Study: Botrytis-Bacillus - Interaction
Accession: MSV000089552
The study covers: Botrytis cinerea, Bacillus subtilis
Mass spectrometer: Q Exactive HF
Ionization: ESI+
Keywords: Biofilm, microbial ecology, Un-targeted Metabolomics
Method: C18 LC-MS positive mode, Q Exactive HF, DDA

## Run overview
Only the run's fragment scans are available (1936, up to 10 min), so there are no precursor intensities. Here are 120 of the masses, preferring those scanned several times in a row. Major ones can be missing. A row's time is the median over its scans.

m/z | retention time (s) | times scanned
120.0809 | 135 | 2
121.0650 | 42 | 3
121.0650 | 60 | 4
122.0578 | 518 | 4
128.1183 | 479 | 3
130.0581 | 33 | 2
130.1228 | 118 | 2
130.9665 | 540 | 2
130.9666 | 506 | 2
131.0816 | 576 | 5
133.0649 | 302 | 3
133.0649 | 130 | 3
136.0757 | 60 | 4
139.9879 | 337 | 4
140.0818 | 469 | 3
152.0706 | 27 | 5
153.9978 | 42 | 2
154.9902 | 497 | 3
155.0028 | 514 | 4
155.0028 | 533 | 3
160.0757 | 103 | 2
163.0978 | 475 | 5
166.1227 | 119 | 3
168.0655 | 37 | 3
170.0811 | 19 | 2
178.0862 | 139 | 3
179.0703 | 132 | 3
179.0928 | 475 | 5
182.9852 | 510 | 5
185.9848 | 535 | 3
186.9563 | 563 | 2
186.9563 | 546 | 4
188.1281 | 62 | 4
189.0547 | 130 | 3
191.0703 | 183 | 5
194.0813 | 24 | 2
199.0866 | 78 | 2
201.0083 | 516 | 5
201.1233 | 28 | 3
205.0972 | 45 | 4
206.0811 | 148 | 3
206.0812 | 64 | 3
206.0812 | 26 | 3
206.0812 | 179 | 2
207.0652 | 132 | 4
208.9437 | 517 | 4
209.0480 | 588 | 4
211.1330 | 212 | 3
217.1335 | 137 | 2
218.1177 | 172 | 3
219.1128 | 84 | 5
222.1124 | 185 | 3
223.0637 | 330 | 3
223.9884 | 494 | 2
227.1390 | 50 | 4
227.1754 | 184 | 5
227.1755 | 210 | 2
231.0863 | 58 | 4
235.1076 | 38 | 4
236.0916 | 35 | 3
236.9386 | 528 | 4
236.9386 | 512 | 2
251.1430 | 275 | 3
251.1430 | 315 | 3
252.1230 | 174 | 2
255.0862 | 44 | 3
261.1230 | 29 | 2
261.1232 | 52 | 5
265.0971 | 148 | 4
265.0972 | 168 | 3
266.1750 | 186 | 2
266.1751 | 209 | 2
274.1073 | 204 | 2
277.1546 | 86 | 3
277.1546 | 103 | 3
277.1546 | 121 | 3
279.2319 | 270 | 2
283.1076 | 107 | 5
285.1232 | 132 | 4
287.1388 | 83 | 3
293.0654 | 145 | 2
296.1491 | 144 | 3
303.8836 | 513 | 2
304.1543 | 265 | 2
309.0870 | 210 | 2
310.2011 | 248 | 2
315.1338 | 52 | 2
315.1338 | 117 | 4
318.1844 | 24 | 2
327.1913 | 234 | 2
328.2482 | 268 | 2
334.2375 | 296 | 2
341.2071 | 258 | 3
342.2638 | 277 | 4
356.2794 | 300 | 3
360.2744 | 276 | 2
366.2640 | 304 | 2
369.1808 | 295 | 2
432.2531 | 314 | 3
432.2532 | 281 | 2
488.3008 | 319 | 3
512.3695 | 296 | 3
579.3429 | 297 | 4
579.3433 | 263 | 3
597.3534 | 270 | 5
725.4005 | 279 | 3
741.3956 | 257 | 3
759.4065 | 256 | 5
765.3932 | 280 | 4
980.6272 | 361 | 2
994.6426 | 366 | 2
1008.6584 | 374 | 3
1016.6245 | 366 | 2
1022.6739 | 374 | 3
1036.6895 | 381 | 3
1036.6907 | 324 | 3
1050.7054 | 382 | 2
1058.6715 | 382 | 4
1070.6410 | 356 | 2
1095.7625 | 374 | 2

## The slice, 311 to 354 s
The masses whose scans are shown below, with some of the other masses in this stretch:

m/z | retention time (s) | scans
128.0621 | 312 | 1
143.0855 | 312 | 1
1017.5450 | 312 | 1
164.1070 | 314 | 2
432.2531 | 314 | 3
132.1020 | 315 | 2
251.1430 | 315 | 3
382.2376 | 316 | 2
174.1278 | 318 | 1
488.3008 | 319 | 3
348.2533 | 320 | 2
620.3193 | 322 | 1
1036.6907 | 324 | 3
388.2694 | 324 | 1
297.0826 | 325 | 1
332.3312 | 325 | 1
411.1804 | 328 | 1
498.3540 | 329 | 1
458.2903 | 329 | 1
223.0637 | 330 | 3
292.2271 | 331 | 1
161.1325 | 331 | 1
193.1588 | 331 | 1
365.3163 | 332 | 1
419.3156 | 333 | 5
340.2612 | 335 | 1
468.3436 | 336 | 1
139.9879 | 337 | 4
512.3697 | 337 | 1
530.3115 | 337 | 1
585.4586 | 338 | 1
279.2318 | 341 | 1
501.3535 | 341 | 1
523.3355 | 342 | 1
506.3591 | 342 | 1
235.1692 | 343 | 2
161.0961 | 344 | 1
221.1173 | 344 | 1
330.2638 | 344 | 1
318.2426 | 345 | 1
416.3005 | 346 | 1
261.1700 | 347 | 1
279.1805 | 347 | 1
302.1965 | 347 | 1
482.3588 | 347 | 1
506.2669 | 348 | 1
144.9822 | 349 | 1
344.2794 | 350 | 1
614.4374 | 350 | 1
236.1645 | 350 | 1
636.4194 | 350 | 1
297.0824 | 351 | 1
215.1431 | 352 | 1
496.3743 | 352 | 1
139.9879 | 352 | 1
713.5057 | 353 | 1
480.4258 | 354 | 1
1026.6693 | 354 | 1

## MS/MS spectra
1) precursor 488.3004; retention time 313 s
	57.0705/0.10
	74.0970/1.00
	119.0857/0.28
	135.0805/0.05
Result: Tentative composition C28H42NO6+. This scan alone may not settle the call. (p = 0.85)

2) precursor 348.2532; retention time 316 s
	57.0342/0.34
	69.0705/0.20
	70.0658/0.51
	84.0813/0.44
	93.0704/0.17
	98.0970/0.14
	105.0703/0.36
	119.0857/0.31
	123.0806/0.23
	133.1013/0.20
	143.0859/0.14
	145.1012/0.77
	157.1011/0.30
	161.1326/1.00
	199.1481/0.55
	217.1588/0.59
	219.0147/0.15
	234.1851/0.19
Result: The ion is C21H34NO3+. (p = 0.99)

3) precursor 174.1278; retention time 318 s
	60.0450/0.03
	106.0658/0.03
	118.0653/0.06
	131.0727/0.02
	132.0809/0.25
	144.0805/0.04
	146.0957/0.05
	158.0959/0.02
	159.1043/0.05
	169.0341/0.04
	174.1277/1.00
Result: Neutral losses: C2H4 to 146.0957, C3H6 to 132.0809, C4H8 to 118.0653, C5H8 to 106.0658. Assigned product ions: 158.0959 C11H12N+, 144.0805 C10H10N+, 132.0809 C9H10N+, 118.0653 C8H8N+, 106.0658 C7H8N+. [M+H]+ of C12H15N, probably 2,2,4-Trimethyl-1,2-dihydroquinoline, CC1=CC(C)(C)Nc2ccccc21. (p = 0.85).
Candidates for C12H15N [M+H]+, with the chance of each: 2,2,4-Trimethyl-1,2-dihydroquinoline, CC1=CC(C)(C)Nc2ccccc21 85% | something else 15%

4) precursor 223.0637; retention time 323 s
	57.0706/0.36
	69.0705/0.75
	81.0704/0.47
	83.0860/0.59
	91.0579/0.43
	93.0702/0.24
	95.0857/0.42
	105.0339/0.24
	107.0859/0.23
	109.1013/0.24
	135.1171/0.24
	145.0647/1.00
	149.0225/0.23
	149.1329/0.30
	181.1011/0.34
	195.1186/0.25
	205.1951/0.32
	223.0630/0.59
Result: Reads as metal adduct ion. This scan alone may not settle the call. (p = 0.82)

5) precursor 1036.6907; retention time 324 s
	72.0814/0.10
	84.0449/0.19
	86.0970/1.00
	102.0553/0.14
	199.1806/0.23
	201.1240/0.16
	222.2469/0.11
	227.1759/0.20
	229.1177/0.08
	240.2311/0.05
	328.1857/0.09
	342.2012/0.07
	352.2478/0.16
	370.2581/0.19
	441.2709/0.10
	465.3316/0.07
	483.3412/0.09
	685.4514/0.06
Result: Ion C53H94N7O13+, likely [M+H]+ of C53H93N7O13; structure open. (p = 0.99)

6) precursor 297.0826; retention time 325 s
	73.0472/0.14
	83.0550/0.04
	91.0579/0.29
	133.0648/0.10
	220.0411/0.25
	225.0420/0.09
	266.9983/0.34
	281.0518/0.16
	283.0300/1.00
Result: Reads as iron adduct ion (FeC10H25O4S+). (p = 0.68)

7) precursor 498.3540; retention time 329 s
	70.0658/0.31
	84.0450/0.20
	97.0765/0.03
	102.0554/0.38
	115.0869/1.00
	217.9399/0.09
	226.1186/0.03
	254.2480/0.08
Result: Peaks explained: 115.0869 C5H11N2O+, 102.0554 C4H8NO2+, 70.0658 C4H8N+. Tentative composition C26H48N3O6+. (p = 0.82)

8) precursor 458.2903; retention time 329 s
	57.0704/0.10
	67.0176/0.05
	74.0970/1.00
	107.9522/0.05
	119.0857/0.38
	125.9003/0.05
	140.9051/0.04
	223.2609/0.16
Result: The ion is C27H40NO5+. This scan alone may not settle the call. (p = 0.92)

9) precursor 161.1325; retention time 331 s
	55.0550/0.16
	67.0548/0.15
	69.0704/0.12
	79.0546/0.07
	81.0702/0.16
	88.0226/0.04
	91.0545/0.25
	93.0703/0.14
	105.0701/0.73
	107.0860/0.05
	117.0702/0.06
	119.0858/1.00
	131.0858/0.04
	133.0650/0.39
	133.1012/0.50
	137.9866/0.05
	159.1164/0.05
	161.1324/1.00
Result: Assigned ions: 133.1012 C10H13+, 119.0858 C9H11+, 105.0701 C8H9+, 91.0545 C7H7+, 81.0702 C6H9+, 55.0550 C4H7+. The ion is C12H17+. (p = 1.00)

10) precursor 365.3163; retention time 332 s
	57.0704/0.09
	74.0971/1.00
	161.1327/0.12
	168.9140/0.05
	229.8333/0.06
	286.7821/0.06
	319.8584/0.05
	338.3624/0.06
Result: The ion is C22H41N2O2+. (p = 1.00)

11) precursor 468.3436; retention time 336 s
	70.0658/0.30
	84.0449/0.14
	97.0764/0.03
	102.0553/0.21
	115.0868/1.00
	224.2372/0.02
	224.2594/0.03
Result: Ranked ion formulas (unconfirmed): C25H46N3O5+ 0.62. The first would be C25H45N3O5 as [M+H]+. Assuming C25H46N3O5+: peaks explained: 115.0868 C5H11N2O+, 70.0658 C4H8N+. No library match.

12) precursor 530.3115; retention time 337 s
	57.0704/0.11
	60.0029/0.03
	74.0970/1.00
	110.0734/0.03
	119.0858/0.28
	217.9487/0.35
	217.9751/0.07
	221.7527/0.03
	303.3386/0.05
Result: Low-mass fragments fit 119.0858 C9H11+, 74.0970 C4H12N+, 57.0704 C4H9+. No formula scored well. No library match.

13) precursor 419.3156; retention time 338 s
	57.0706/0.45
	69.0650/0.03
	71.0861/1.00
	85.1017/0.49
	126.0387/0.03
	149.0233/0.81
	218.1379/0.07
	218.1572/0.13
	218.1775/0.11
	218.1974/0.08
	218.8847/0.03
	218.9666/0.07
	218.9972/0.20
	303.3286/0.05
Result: Assigned ions: 149.0233 C8H5O3+, 85.1017 C6H13+, 71.0861 C5H11+, 57.0706 C4H9+. Ion C26H43O4+, likely [M+H]+ of C26H42O4; structure open. (p = 0.95)

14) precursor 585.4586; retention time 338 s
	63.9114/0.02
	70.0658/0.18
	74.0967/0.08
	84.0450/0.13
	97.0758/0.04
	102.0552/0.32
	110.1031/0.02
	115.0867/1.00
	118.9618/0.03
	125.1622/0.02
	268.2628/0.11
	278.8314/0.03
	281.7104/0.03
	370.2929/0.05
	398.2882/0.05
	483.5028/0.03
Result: Low-mass fragments fit 115.0867 C5H11N2O+, 102.0552 C4H8NO2+, 84.0450 C4H6NO+, 74.0967 C4H12N+. Ranked ion formulas (unconfirmed): C31H61N4O6+ 0.11. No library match.

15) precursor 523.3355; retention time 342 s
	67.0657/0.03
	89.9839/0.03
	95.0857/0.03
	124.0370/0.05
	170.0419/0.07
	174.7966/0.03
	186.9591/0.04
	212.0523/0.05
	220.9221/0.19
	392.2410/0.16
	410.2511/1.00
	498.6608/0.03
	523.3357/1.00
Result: Assigned product ions: 410.2511 C20H37NNaO6+, 392.2410 C20H35NNaO5+, 170.0419 C5H9NNaO4+, 124.0370 C4H7NNaO2+. Ion C26H48N2NaO7+, likely [M+Na]+ of C26H48N2O7; structure open. (p = 0.96)

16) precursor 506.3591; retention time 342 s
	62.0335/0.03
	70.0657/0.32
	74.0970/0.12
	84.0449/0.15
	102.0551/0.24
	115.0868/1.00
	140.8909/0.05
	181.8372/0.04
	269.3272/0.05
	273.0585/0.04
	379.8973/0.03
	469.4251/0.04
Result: Low-mass fragments fit 115.0868 C5H11N2O+, 102.0551 C4H8NO2+, 84.0449 C4H6NO+, 74.0970 C4H12N+, 70.0657 C4H8N+. Ranked ion formulas (unconfirmed): C28H48N3O5+ 0.67. The first would be C28H47N3O5 as [M+H]+. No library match.

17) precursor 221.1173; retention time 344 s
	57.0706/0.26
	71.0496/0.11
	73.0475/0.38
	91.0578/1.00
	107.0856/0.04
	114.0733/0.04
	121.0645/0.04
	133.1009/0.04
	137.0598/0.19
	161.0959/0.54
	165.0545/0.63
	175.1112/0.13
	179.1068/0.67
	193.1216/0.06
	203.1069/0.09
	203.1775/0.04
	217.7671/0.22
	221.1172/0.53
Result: Neutral losses: C2H2O to 179.1068, CH2O2 to 175.1112, C4H8 to 165.0545, C2H4O2 to 161.0959. Ion C13H17O3+, likely [M+H]+ of C13H16O3; structure open. (p = 0.81)

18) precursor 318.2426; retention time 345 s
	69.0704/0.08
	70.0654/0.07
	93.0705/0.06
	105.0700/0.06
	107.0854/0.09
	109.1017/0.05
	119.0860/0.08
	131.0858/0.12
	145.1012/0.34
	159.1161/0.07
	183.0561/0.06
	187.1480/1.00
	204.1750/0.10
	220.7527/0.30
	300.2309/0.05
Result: The ion is C20H32NO2+. (p = 1.00)

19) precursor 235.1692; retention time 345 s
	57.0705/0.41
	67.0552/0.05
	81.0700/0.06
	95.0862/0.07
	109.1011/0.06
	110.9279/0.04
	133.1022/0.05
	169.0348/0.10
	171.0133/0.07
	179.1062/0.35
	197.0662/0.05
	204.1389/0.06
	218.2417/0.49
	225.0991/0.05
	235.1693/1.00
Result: Neutral losses: C4H8 to 179.1062. The ion is C15H23O2+. (p = 0.92)

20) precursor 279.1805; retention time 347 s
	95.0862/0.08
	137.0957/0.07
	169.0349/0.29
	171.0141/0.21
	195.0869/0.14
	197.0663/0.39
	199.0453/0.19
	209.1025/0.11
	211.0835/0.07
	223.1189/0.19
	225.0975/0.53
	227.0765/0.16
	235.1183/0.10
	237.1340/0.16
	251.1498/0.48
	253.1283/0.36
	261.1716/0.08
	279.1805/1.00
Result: Neutral losses: H2O to 261.1716, C2H4 to 251.1498, C3H6 to 237.1340, C4H8 to 223.1189. No formula scored well. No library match.

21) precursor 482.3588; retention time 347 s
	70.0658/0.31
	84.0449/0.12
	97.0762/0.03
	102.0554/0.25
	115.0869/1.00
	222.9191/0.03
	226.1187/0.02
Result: Tentative composition C26H48N3O5+. (p = 0.81)

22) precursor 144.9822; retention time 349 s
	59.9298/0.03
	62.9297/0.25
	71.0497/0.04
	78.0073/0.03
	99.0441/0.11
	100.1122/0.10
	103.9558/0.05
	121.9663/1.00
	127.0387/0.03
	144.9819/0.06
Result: Reads as inorganic or metal-containing ion. (p = 0.80)

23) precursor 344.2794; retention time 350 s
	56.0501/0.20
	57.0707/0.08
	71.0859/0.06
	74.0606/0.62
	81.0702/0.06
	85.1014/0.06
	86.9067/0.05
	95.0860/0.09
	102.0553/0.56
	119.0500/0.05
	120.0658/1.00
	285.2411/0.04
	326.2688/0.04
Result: Peaks explained: 120.0658 C4H10NO3+, 74.0606 C3H8NO+. The ion is C19H38NO4+. (p = 1.00)

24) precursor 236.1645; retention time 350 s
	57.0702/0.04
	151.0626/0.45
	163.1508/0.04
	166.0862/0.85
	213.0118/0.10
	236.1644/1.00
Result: Assigned ions: 166.0862 C9H12NO2+, 57.0702 C4H9+. Tentatively Padimate A, CCCCCOC(=O)c1ccc(N(C)C)cc1 (C14H21NO2, [M+H]+). (p = 0.62).
Candidates for C14H21NO2 [M+H]+, with the chance of each: Padimate A, CCCCCOC(=O)c1ccc(N(C)C)cc1 77% | 3-methylbutyl 3-(dimethylamino)benzoate, CC(C)CCOC(=O)c1cccc(N(C)C)c1 4% | something else 19%

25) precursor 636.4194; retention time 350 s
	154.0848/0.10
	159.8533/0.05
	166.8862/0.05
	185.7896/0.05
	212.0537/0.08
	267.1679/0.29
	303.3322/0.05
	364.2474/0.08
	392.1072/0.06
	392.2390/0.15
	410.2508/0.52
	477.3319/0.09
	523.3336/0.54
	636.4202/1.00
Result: Ion C32H59N3NaO8+, likely [M+Na]+ of C32H59N3O8; structure open. (p = 0.97)

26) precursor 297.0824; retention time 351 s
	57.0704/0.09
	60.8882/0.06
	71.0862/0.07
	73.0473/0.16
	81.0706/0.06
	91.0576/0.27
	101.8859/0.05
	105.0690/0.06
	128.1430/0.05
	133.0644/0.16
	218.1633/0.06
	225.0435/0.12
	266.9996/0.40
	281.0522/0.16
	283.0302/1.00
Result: Reads as metal adduct ion. (p = 0.52)

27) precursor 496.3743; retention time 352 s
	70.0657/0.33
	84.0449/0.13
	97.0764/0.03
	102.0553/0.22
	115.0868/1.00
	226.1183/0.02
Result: Tentative composition C27H50N3O5+. (p = 0.62)

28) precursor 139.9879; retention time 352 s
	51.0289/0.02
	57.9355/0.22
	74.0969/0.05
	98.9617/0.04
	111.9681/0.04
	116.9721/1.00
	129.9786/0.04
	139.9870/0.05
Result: Reads as inorganic or metal-containing ion. (p = 0.80)

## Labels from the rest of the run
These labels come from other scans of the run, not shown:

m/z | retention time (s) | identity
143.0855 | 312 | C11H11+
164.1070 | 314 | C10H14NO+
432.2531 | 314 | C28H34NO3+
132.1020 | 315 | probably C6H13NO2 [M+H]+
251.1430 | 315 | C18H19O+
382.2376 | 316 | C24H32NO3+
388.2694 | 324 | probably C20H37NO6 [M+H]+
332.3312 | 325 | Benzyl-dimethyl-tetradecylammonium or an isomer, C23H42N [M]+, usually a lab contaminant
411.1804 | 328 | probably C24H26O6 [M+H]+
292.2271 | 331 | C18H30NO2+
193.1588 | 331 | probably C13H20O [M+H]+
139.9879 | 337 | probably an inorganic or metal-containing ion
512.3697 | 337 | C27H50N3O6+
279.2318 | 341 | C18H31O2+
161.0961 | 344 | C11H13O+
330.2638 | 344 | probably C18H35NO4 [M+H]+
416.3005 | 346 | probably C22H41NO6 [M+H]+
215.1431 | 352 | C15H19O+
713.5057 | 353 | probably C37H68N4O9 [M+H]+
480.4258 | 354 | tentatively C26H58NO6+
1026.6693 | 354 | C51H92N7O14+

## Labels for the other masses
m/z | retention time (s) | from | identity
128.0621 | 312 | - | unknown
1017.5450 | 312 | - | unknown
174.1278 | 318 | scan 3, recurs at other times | likely 2,2,4-Trimethyl-1,2-dihydroquinoline, C12H15N [M+H]+, usually a lab contaminant (perhaps background, or a peak's tail)
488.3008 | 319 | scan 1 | tentatively C28H42NO6+
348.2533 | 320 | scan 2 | C21H34NO3+
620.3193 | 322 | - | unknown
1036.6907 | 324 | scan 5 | probably C53H93N7O13 [M+H]+
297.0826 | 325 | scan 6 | probably an iron adduct ion
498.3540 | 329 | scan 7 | tentatively C26H48N3O6+
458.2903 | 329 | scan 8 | probably C27H40NO5+
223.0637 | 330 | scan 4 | probably a metal adduct ion
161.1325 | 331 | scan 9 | C12H17+
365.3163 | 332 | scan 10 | C22H41N2O2+
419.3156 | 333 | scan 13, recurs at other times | probably C26H42O4 [M+H]+ (perhaps background, or a peak's tail)
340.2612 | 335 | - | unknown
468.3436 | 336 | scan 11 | unknown
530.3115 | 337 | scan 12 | unknown
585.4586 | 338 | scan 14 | unknown
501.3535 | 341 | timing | probably [M+H]+ of the molecule that gives 523.3355 (C26H48N2O7)
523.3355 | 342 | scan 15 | probably C26H48N2O7 [M+Na]+
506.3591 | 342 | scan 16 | unknown
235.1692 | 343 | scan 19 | C15H23O2+
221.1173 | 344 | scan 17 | probably C13H16O3 [M+H]+
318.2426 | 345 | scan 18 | C20H32NO2+
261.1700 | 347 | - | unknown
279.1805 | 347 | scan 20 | unknown
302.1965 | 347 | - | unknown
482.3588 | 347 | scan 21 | tentatively C26H48N3O5+
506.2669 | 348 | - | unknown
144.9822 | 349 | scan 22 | probably an inorganic or metal-containing ion
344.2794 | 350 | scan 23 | C19H38NO4+
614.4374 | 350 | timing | probably [M+H]+ of the molecule that gives 636.4194 (C32H59N3O8)
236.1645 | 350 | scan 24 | tentatively Padimate A, C14H21NO2 [M+H]+
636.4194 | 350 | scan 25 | probably C32H59N3O8 [M+Na]+
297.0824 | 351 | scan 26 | probably a metal adduct ion
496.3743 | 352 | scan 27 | tentatively C27H50N3O5+
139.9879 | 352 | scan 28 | probably an inorganic or metal-containing ion

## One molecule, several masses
- At 342 s, 2 masses probably come from one molecule, C26H48N2O7: 523.3355 [M+Na]+ and 501.3535 [M+H]+.
- At 350 s, 2 masses probably come from one molecule, C32H59N3O8: 636.4194 [M+Na]+ and 614.4374 [M+H]+.